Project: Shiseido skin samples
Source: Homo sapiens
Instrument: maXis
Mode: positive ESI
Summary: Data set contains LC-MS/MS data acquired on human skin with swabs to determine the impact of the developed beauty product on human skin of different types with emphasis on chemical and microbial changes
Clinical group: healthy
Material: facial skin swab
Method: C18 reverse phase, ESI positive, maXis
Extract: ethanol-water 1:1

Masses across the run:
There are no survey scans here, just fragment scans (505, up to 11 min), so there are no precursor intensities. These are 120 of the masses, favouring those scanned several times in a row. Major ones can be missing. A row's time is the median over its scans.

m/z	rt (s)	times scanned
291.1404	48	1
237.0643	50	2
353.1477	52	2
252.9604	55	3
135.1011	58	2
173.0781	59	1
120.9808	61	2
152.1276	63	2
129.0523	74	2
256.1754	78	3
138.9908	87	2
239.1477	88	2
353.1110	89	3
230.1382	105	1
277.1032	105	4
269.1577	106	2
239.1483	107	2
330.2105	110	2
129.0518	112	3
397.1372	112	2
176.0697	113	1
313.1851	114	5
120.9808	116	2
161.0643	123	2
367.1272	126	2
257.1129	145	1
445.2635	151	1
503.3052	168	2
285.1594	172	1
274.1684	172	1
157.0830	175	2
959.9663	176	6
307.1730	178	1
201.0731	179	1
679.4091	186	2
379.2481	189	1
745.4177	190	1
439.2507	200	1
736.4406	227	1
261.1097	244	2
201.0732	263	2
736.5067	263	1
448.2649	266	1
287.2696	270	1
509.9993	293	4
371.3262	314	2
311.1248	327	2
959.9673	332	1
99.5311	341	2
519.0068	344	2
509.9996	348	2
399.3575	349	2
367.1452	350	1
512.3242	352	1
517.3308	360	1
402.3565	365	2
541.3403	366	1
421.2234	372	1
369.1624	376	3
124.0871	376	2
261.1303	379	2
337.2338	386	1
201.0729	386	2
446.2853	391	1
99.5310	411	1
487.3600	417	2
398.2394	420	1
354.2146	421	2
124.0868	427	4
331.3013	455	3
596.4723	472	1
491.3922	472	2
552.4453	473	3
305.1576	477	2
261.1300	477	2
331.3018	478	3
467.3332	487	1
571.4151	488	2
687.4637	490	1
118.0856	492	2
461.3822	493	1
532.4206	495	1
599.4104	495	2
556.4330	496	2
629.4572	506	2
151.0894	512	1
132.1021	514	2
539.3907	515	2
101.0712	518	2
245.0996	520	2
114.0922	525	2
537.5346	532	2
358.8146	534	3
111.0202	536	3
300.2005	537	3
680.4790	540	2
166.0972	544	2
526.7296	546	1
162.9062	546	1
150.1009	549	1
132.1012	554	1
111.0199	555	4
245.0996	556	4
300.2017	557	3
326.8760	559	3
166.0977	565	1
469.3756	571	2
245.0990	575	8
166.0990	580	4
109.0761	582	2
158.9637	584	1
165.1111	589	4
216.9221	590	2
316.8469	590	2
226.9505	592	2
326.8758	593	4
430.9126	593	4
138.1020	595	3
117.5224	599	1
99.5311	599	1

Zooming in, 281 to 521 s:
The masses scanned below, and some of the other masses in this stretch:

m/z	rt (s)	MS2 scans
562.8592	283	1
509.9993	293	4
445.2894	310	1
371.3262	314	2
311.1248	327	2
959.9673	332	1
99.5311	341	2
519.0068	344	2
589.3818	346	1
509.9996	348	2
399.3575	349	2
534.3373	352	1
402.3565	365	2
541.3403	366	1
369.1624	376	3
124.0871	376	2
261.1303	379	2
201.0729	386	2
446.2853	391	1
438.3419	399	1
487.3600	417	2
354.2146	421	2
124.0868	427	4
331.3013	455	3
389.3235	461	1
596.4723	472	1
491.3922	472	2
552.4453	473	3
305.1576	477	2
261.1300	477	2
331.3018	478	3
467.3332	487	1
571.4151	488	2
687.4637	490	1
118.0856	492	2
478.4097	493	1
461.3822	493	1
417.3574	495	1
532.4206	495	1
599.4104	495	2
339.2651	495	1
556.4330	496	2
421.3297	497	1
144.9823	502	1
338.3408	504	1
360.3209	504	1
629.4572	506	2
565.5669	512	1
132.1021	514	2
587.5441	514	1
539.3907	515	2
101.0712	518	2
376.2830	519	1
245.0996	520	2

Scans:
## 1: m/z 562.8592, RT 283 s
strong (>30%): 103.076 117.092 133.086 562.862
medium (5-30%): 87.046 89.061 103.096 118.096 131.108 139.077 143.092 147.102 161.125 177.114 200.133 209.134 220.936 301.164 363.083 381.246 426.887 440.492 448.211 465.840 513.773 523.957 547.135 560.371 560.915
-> Fragments with one fitting formula: 131.108 C7H15O2+, 89.061 C4H9O2+, 87.046 C4H7O2+. Often a marker: 89.061 (polyethylene glycol unit); isomers are possible.

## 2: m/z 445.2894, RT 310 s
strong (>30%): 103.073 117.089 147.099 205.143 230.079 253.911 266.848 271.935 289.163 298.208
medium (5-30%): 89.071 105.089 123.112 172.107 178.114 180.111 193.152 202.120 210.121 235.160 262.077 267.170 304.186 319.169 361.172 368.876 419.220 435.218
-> Fragments with one fitting formula: 105.089 C5H13O2+, 89.071 C3H9N2O+.

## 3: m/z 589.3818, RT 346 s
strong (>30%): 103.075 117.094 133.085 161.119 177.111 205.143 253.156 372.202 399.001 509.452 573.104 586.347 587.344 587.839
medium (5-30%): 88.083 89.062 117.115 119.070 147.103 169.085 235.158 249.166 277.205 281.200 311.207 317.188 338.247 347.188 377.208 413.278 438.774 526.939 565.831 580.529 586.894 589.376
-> Fragments with one fitting formula: 119.070 C5H11O3+, 117.115 C4H13N4+.

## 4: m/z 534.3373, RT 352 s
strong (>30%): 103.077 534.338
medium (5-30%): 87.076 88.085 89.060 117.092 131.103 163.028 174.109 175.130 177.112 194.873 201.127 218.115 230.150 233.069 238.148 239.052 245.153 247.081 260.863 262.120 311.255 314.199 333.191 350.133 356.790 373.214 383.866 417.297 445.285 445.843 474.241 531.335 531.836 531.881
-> Fragments with one fitting formula: 89.060 C4H9O2+, 88.085 C3H10N3+. Often a marker: 89.060 (polyethylene glycol unit); isomers are possible.

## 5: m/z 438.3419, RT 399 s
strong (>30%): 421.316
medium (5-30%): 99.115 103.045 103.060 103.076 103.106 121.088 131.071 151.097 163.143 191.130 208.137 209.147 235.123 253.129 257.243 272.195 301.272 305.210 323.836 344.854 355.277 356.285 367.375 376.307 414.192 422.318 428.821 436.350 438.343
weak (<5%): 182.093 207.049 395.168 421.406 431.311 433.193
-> Precursor loses NH3 to 421.316. Fragments with one fitting formula: 99.115 C7H15+.

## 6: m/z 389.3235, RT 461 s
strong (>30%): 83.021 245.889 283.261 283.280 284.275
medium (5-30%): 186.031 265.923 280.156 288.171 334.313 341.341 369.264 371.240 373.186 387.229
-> Tentative composition C22H45O5+. A better scan would help confirm this.

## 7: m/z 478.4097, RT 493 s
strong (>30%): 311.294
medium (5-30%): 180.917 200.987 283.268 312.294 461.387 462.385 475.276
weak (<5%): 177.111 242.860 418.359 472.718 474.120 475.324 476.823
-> Ion formula C26H56NO6+; adduct and structure open. Much of the strong signal is not assigned to this ion.

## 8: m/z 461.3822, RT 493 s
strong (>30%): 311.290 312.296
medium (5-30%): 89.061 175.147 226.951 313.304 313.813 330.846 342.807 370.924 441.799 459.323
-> Tentative composition C26H53O6+. A better scan would help confirm this. Much of the strong signal is not assigned to this ion.

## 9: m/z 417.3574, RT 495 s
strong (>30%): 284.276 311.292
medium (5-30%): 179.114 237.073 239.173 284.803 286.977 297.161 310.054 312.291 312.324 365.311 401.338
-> Tentative composition C24H49O5+. Much of the strong signal is not assigned to this ion.

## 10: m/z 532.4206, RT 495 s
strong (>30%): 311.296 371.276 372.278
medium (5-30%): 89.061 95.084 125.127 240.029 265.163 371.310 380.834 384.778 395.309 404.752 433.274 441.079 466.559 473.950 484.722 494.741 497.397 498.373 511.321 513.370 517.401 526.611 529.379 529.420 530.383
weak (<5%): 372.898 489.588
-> Ion formula C29H58NO7+; adduct and structure open. Another ion of the same compound would help confirm this.

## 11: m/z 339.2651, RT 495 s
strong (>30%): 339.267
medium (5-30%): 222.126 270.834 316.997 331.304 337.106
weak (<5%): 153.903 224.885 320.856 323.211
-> Tentative composition C22H36NaO+. Another ion of the same compound would help confirm this.

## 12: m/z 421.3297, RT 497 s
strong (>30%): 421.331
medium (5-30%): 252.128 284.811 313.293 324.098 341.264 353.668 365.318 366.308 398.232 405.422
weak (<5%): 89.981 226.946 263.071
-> Tentative composition C24H46NaO4+. Another ion of the same compound would help confirm this.

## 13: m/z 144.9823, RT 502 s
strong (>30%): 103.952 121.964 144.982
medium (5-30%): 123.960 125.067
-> Likely inorganic or metal-containing ion. (p = 0.80)

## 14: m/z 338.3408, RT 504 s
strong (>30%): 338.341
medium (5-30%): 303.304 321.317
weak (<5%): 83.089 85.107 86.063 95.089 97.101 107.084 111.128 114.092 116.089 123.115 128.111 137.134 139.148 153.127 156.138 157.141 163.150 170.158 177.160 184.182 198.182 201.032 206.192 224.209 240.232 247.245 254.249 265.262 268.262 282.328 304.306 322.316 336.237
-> Tentatively the lipid FA 22:1 amide (C22H43NO, [M+H]+). (p = 0.56).
Peaks:
  97.101 C7H13+
  107.084 C8H11+
  114.092 C6H12NO+
  137.134 C10H17+
  139.148 C10H19+
  153.127 C10H17O+
  156.138 C9H18NO+
  163.150 C12H19+
  240.232 C15H30NO+
  254.249 C16H32NO+
  268.262 C17H34NO+
  303.304 C22H39+
  321.317 C22H41O+
  338.341 C22H44NO+ precursor

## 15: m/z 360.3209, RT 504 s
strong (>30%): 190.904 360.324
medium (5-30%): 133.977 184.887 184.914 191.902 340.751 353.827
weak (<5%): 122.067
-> Appears at about the same time as scan 14, and together they fit one molecule, C22H43NO, as [M+H]+ there and [M+Na]+ here. The ion is then C22H43NNaO+.

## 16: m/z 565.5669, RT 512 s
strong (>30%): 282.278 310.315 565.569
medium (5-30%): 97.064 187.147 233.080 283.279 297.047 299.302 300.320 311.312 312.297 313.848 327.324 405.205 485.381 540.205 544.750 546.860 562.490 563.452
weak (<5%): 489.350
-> Ion formula C36H73N2O2+; adduct and structure open. A better scan would help confirm this.

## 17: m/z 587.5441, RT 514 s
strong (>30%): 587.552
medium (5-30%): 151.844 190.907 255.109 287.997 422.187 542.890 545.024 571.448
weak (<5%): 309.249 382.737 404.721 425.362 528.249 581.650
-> Tentative composition C36H72N2NaO2+. Another ion of the same compound would help confirm this.

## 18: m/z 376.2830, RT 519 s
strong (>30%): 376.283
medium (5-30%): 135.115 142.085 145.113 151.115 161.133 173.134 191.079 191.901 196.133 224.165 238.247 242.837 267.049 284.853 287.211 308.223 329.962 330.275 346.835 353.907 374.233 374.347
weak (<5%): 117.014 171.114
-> Tentative composition C23H38NO3+.

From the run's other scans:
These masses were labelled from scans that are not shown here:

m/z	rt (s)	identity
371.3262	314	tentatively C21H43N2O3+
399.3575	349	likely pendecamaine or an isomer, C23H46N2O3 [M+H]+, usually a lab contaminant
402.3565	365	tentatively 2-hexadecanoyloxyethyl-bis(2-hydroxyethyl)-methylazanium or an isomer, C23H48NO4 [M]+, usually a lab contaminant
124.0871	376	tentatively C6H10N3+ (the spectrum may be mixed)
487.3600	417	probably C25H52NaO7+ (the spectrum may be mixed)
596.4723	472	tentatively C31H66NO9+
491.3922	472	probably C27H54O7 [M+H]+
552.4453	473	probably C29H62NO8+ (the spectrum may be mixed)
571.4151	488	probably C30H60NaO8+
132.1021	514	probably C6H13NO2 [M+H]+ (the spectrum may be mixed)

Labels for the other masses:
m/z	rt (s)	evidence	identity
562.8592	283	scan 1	unassigned
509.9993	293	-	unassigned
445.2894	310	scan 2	unassigned
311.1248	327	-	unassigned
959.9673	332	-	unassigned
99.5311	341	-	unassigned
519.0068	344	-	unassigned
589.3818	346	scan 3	unassigned
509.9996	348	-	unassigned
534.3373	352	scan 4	unassigned
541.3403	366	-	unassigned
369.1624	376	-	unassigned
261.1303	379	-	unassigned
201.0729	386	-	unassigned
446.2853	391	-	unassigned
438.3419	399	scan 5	unassigned
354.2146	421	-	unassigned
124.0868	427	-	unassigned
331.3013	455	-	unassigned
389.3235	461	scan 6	tentatively C22H45O5+
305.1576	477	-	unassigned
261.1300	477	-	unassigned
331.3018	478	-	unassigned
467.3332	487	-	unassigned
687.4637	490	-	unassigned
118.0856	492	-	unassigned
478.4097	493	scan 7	probably C26H56NO6+ (the spectrum may be mixed)
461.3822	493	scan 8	tentatively C26H53O6+ (the spectrum may be mixed)
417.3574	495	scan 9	tentatively C24H49O5+ (the spectrum may be mixed)
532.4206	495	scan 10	probably C29H58NO7+
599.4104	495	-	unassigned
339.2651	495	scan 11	tentatively C22H36NaO+
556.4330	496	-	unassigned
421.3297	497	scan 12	tentatively C24H46NaO4+
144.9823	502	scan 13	probably an inorganic or metal-containing ion
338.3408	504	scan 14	tentatively FA 22:1 amide, C22H43NO [M+H]+, usually a lab contaminant
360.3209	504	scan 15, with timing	probably [M+Na]+ of the molecule that gives 338.3408 (tentatively FA 22:1 amide), usually a lab contaminant
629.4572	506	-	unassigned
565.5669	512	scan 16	probably C36H73N2O2+
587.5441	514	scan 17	tentatively C36H72N2NaO2+
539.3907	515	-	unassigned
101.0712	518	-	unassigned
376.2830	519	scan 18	tentatively C23H38NO3+
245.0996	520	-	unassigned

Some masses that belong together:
- At 504 s, 2 masses probably come from one molecule, tentatively FA 22:1 amide (C22H43NO), usually a lab contaminant: 338.3408 [M+H]+ and 360.3209 [M+Na]+.